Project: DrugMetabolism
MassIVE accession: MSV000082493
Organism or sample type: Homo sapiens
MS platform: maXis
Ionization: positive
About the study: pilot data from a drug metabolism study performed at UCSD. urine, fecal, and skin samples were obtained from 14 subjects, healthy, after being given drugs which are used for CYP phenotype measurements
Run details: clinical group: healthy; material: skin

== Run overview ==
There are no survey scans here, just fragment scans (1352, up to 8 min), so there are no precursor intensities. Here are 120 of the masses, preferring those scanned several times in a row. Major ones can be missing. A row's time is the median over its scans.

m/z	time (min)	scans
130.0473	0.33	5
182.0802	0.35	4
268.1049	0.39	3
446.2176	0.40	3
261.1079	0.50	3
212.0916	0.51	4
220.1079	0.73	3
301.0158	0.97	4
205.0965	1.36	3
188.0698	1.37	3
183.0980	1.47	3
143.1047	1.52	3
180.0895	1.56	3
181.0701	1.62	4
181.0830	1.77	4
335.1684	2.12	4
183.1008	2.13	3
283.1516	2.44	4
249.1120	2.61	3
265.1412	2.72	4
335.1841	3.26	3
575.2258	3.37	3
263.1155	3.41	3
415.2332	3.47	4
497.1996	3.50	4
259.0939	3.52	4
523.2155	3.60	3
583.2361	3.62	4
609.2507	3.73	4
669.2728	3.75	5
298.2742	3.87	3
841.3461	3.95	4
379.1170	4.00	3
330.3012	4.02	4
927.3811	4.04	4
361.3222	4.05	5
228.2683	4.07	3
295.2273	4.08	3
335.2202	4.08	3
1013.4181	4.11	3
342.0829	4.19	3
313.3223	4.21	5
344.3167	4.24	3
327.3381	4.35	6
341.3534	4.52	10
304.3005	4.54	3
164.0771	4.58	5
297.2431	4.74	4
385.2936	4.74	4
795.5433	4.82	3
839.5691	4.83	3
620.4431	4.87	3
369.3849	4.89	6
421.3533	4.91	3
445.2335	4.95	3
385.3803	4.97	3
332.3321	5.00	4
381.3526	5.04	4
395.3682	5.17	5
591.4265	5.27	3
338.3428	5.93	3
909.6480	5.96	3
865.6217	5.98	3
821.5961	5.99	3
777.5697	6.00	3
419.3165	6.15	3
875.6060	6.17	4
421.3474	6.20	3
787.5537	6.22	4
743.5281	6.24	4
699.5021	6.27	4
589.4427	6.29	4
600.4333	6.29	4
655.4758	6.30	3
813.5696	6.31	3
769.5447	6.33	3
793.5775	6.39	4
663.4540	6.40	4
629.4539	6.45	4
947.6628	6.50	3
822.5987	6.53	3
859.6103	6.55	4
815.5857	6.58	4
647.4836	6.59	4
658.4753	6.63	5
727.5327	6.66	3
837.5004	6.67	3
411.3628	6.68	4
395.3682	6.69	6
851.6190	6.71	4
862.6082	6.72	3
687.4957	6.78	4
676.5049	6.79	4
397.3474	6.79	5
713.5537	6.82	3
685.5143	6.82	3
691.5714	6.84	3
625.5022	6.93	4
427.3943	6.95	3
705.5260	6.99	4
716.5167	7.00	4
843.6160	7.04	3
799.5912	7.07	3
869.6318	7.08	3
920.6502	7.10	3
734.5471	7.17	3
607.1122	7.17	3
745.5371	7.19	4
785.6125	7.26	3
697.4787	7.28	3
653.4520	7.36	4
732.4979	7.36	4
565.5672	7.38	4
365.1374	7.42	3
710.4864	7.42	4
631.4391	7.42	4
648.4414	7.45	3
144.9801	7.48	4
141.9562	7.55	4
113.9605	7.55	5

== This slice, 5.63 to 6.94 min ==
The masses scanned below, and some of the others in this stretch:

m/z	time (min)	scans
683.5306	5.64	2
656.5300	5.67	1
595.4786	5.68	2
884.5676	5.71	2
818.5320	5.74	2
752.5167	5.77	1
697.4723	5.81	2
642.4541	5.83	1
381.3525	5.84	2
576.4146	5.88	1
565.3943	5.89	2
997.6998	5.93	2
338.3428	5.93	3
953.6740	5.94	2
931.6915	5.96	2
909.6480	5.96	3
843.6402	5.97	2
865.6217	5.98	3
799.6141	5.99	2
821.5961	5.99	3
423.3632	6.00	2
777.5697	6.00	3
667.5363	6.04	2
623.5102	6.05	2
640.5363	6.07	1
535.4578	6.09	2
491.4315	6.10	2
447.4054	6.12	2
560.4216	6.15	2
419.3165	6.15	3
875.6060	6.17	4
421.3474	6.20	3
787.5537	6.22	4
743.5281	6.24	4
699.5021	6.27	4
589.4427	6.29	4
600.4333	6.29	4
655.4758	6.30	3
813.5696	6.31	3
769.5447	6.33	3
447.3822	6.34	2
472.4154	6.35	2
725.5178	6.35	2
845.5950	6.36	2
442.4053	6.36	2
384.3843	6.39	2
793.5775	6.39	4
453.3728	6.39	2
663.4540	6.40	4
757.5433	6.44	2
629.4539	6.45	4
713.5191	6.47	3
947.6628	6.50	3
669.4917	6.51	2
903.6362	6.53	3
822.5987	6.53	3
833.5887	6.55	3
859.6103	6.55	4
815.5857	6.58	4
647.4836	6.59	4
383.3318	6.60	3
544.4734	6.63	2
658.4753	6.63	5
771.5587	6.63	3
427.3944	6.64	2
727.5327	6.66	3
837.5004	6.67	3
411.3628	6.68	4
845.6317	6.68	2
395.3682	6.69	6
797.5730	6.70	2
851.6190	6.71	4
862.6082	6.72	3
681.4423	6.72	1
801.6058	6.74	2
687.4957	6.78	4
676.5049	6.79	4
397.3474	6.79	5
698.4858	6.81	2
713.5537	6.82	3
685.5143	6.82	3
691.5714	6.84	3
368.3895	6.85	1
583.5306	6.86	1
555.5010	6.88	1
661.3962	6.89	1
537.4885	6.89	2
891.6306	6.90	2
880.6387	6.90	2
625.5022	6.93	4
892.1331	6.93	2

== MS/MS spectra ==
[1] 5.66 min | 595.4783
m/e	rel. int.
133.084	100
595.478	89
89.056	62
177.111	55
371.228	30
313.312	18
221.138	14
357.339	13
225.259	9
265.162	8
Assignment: Ion C32H67O9+, likely [M+H]+ of C32H66O9; structure open. Estimated probability 0.96. Class: Organooxygen compounds.
Chance of each structure for C32H66O9 [M+H]+: CCCCCCCCCCCCCCCCOCCOCCOCCOCCOCCOCCOCCOCCO: 0.45 | none of these: 0.55
Assigned peaks: 371.228 C16H35O9+ | 313.312 C20H41O2+ | 265.162 C12H25O6+ | 225.259 C16H33+

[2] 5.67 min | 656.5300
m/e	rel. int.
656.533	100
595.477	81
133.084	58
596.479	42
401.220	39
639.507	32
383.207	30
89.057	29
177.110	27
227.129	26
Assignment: Ion formula probably C34H74NO10+.

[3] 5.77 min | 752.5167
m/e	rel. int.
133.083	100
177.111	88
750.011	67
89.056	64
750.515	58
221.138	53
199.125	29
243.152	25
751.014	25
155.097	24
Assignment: Ion formula probably C40H76NNaO8P+. Another ion of the same compound would help confirm this.

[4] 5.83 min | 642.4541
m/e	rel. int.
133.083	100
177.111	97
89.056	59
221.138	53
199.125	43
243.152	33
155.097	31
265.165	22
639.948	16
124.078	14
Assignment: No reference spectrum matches. No formula scored well.

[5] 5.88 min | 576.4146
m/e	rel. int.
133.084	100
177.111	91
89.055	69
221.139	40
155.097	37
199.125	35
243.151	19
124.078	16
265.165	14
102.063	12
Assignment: Ion formula probably C30H58NO9+. This spectrum alone may not be enough to confirm it. Estimated probability 0.70.
Chance of each structure for C30H54O9 [M+NH4]+: CCCCCCCCc1ccc(OCCOCCOCCOCCOCCOCCOCCOCCO)cc1: 0.06 | Anapoe-X-114, CC(C)(C)CC(C)(C)c1ccc(OCCOCCOCCOCCOCCOCCOCCOCCO)cc1: 0.05 | none of these: 0.89
Assigned peaks: 265.165 C12H25O6+ | 221.139 C10H21O5+ | 177.111 C8H17O4+ | 133.084 C6H13O3+

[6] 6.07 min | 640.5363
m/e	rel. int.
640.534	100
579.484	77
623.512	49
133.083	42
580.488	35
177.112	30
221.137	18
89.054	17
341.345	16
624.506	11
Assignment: Tentatively CCCCCCCCCCCCCCCCCCOCCOCCOCCOCCOCCOCCOCCOCCO or a related isomer (C34H70O9, [M+NH4]+). Estimated probability 0.51. Class: Organooxygen compounds.
Chance of each structure for C34H70O9 [M+NH4]+: CCCCCCCCCCCCCCCCCCOCCOCCOCCOCCOCCOCCOCCOCCO: 0.43 | none of these: 0.57
Assigned peaks: 640.534 precursor | 624.506 C33H70NO9+ loss of CH4 | 623.512 C34H71O9+ loss of NH3 | 579.484 C32H67O8+ loss of C2H7NO

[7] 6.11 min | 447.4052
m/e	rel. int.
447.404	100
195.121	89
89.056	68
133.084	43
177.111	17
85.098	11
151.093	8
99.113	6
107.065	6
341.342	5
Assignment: Ion C26H55O5+, likely [M+H]+ of C26H54O5; structure open. Estimated probability 0.96.
Chance of each structure for C26H54O5 [M+H]+: 2-[2-[2-(2-octadecoxyethoxy)ethoxy]ethoxy]ethanol, CCCCCCCCCCCCCCCCCCOCCOCCOCCOCCO: 0.49 | none of these: 0.51
Assigned peaks: 447.404 precursor | 341.342 C22H45O2+ | 195.121 C8H19O5+

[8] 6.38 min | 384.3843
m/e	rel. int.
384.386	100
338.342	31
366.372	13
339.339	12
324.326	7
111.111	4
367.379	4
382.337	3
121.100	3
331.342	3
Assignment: The ion is C24H50NO2+. Estimated probability 0.95.
Assigned peaks: 384.386 precursor | 366.372 C24H48NO+ loss of H2O | 338.342 C22H44NO+ loss of C2H6O | 324.326 C21H42NO+ loss of C3H8O | 121.100 C9H13+

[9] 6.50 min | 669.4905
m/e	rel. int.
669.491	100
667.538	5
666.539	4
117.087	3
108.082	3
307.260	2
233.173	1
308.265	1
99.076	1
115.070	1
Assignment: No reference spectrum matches. No formula scored well. Small ions: 108.082 C7H10N+.

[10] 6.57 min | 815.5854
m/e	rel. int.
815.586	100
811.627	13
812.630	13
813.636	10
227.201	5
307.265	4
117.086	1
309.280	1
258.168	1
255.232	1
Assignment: Ion formula probably C47H85NaO7P+. Another ion of the same compound would help confirm this.

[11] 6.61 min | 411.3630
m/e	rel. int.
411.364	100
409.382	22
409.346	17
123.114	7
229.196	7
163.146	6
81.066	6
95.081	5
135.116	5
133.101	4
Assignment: Ion formula probably C29H47O+.

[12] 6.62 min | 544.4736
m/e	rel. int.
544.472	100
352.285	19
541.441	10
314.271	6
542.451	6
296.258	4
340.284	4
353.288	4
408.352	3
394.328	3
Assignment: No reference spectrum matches. Tentative formulas, best first: C35H62NO3+ 0.63. Top candidate: [M+H]+ of C35H61NO3. Assuming C35H62NO3+: assigned ions: 394.328 C24H44NO3+, 352.285 C21H38NO3+, 340.284 C20H38NO3+, 296.258 C18H34NO2+.

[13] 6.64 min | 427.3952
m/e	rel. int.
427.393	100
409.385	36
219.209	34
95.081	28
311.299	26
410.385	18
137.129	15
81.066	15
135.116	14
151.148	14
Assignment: Ion C30H51O+, likely [M+H]+ of C30H50O; structure open.

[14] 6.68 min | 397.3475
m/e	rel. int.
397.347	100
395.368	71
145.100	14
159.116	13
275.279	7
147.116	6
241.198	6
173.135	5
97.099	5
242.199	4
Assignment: The ion is C28H45O+. This scan alone may not settle the call.

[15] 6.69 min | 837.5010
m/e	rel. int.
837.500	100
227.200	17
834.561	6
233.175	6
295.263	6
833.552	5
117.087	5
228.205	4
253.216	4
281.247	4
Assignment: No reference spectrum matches. No formula scored well.

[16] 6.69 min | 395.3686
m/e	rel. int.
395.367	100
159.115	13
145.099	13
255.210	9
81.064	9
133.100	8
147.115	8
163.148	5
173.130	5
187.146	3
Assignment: Ion formula probably C29H47+. Estimated probability 0.57.
Assigned peaks: 395.367 precursor | 255.210 C19H27+ | 187.146 C14H19+ | 173.130 C13H17+ | 163.148 C12H19+ | 159.115 C12H15+ | 147.115 C11H15+ | 145.099 C11H13+ | 133.100 C10H13+

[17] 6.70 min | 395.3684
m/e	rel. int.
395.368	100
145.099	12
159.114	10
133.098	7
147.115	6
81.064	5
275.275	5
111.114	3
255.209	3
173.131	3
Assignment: Ion formula probably C29H47+. Estimated probability 0.88. Class: Steroids and steroid derivatives.
Chance of each structure: Ikshusterol, CCC(CCC(C)C1CCC2C3C(O)C=C4CC(O)CCC4(C)C3CCC12C)C(C)C as [M+H-2H2O]+: 0.19 | Stigmast-4-ene-3,6-diol, CCC(CCC(C)C1CCC2C3CC(O)C4=CC(O)CCC4(C)C3CCC12C)C(C)C as [M+H-2H2O]+: 0.04 | CCC(CCC(C)C1CCC2C3C=CC4=CC=CCC4(C)C3CCC12C)C(C)C as [M+H]+: 0.04 | none of these: 0.73
Assigned peaks: 395.368 precursor | 275.275 C20H35+ | 255.209 C19H27+ | 173.131 C13H17+ | 159.114 C12H15+ | 147.115 C11H15+

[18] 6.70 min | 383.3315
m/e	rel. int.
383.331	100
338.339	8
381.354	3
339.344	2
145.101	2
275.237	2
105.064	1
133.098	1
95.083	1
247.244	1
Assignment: Ion formula probably C27H43O+. This scan alone may not settle the call.

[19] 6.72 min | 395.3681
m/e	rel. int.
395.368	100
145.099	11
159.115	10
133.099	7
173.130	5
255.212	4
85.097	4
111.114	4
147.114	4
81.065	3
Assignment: Ion formula probably C29H47+. Estimated probability 0.88. Class: Steroids and steroid derivatives.
Chance of each structure: Ikshusterol, CCC(CCC(C)C1CCC2C3C(O)C=C4CC(O)CCC4(C)C3CCC12C)C(C)C as [M+H-2H2O]+: 0.19 | Stigmast-4-ene-3,6-diol, CCC(CCC(C)C1CCC2C3CC(O)C4=CC(O)CCC4(C)C3CCC12C)C(C)C as [M+H-2H2O]+: 0.04 | CCC(CCC(C)C1CCC2C3C=CC4=CC=CCC4(C)C3CCC12C)C(C)C as [M+H]+: 0.04 | none of these: 0.73
Assigned peaks: 395.368 precursor | 255.212 C19H27+ | 173.130 C13H17+ | 159.115 C12H15+ | 145.099 C11H13+ | 133.099 C10H13+

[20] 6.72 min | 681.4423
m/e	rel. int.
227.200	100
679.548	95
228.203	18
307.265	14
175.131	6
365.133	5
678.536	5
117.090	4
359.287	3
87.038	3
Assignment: Ion formula probably C34H65O13+.

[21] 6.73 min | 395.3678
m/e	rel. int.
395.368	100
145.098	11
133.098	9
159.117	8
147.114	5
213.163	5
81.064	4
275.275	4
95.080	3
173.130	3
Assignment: Ion formula probably C29H47+.

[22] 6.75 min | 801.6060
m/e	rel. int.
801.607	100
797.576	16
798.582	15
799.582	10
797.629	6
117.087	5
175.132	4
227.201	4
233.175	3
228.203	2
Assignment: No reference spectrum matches. No formula scored well.

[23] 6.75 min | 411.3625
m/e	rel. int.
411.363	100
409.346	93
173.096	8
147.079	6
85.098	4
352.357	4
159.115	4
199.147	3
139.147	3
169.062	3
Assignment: Ion formula probably C29H47O+.

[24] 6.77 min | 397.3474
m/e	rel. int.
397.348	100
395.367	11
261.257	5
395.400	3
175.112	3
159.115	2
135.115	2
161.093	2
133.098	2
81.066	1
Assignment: The ion is C28H45O+.

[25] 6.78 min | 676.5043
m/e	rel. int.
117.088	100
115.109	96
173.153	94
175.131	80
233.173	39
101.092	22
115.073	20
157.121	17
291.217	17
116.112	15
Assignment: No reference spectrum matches. No formula scored well.

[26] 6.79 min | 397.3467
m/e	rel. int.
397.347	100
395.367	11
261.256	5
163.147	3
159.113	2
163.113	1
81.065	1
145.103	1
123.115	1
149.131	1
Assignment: The ion is C28H45O+.

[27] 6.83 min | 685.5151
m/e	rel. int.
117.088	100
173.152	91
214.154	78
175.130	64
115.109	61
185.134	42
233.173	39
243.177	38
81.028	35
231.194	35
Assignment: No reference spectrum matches. No formula scored well.

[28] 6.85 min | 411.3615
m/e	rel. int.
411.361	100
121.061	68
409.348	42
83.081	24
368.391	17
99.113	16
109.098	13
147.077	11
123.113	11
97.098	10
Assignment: Ion formula probably C29H47O+. This scan alone may not settle the call.

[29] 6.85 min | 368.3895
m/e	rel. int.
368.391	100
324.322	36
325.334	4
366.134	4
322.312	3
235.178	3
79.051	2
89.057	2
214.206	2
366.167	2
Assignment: Ion formula probably C24H50NO+. Estimated probability 0.68.
Chance of each structure for C24H50NO [M]+: cethexonium, CCCCCCCCCCCCCCCC[N+](C)(C)C1CCCCC1O: 0.10 | none of these: 0.90
Assigned peaks: 368.391 precursor | 324.322 C21H42NO+ loss of C3H8

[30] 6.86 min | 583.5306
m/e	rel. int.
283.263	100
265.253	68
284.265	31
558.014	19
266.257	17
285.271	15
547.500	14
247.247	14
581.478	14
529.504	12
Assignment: Ion formula probably C36H71O5+. This scan alone may not settle the call. Estimated probability 0.77.
Assigned peaks: 547.500 C36H67O3+ loss of 2 H2O | 283.263 C18H35O2+ | 265.253 C18H33O+

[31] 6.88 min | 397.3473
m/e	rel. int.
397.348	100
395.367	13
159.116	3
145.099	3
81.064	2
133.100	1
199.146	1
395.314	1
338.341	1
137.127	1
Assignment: Ion formula probably C28H45O+.

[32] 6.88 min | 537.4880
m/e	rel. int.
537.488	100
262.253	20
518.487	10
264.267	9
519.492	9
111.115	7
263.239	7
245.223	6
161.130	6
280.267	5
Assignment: Ion formula probably C34H65O4+.

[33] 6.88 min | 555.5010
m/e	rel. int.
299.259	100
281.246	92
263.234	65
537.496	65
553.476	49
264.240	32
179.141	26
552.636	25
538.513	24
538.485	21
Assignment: Ion formula probably C34H67O5+.

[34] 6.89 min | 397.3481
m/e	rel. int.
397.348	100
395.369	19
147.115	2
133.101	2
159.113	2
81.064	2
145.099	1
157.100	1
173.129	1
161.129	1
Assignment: The ion is C28H45O+. This scan alone may not settle the call.

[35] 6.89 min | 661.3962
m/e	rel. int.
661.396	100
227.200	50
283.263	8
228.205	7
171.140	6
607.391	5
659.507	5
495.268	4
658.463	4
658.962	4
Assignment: Ion formula probably C33H53N6O8+. This spectrum alone may not be enough to confirm it. Estimated probability 0.75.
Assigned peaks: 661.396 precursor | 283.263 C18H35O2+ | 227.200 C14H27O2+

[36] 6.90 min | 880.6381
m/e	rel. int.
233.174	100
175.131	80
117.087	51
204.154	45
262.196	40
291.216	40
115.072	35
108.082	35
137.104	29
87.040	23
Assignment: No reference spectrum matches. No formula scored well. Small ions: 108.082 C7H10N+.

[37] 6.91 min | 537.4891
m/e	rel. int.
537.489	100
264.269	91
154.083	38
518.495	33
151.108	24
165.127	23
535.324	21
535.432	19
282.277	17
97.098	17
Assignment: Ion formula probably C34H65O4+. Another ion of the same compound would help confirm this. Much of the strong signal is not assigned to this ion.

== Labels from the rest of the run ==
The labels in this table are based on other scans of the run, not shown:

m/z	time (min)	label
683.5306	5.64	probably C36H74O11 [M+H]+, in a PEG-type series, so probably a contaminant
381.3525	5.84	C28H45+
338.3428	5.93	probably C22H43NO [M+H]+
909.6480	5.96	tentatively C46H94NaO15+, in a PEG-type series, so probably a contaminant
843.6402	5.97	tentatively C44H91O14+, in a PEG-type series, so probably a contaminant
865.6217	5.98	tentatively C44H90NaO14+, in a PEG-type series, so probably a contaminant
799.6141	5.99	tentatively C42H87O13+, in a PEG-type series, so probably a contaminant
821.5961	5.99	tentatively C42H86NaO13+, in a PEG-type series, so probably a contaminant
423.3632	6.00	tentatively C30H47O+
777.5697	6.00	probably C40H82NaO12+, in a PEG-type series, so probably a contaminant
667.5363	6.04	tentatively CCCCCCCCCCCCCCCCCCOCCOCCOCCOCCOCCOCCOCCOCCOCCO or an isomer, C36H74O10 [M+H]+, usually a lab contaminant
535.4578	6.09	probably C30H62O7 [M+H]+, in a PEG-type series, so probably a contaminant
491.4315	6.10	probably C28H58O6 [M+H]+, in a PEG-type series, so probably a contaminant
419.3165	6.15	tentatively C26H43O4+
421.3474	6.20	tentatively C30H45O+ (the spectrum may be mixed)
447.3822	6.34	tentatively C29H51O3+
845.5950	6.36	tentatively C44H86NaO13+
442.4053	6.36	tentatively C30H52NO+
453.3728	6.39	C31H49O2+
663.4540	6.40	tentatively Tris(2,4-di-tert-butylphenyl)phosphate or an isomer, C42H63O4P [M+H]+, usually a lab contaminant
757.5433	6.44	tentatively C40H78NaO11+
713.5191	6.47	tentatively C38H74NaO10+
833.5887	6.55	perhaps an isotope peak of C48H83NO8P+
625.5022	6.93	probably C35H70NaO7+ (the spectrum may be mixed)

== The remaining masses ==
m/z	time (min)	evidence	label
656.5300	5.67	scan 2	tentatively C34H74NO10+
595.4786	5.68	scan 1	probably C32H66O9 [M+H]+, in a PEG-type series, so probably a contaminant
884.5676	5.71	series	probably a PEG-type polymer or detergent, one of a series 44.026 Da apart in neutral mass
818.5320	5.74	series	probably a PEG-type polymer or detergent, one of a series 44.026 Da apart in neutral mass
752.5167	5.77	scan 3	tentatively C40H76NNaO8P+, in a PEG-type series, so probably a contaminant
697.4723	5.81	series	probably a PEG-type polymer or detergent, one of a series 44.026 Da apart in neutral mass
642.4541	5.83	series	probably a PEG-type polymer or detergent, one of a series 44.026 Da apart in neutral mass
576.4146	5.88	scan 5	tentatively C30H58NO9+, in a PEG-type series, so probably a contaminant
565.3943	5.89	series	probably a PEG-type polymer or detergent, one of a series 44.026 Da apart in neutral mass
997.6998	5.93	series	probably a PEG-type polymer or detergent, one of a series 44.026 Da apart in neutral mass
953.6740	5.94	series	probably a PEG-type polymer or detergent, one of a series 44.026 Da apart in neutral mass
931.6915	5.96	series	probably a PEG-type polymer or detergent, one of a series 44.026 Da apart in neutral mass
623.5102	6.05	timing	probably [M+H]+ of the molecule that gives 640.5363 (tentatively CCCCCCCCCCCCCCCCCCOCCOCCOCCOCCOCCOCCOCCOCCO or an isomer), usually a lab contaminant
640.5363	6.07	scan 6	tentatively CCCCCCCCCCCCCCCCCCOCCOCCOCCOCCOCCOCCOCCOCCO or an isomer, C34H70O9 [M+NH4]+, usually a lab contaminant
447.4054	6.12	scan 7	probably C26H54O5 [M+H]+, in a PEG-type series, so probably a contaminant
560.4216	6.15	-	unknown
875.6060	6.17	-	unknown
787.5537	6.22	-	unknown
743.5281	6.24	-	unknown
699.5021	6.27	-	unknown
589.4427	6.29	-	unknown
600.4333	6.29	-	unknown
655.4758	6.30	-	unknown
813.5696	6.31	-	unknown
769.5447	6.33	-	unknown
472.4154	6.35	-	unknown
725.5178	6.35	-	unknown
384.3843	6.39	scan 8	C24H50NO2+
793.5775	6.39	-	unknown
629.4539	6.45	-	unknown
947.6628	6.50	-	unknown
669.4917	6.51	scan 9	unknown
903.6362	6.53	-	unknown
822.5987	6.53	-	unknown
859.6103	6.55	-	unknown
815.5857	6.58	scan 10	tentatively C47H85NaO7P+
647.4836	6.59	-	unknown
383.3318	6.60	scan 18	tentatively C27H43O+
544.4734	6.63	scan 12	unknown
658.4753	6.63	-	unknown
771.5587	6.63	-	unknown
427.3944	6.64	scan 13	probably C30H50O [M+H]+
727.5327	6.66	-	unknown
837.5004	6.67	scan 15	unknown
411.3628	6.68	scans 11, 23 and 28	tentatively C29H47O+
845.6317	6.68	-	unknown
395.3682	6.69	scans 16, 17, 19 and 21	tentatively C29H47+
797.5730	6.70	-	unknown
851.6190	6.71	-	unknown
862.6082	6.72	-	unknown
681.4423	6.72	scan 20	tentatively C34H65O13+
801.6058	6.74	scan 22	unknown
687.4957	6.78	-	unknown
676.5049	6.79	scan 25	unknown
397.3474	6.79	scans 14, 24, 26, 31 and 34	probably C28H45O+
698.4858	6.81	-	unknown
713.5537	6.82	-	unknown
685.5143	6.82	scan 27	unknown
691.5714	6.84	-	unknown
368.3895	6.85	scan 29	tentatively C24H50NO+
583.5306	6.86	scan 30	tentatively C36H71O5+
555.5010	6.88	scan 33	tentatively C34H67O5+
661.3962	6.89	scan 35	tentatively C33H53N6O8+
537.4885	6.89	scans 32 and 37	tentatively C34H65O4+
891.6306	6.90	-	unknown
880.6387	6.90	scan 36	unknown
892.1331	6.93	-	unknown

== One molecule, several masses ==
- At 6.07 min, 2 masses probably come from one molecule, tentatively CCCCCCCCCCCCCCCCCCOCCOCCOCCOCCOCCOCCOCCOCCO or an isomer (C34H70O9), usually a lab contaminant: 640.5363 [M+NH4]+ and 623.5102 [M+H]+.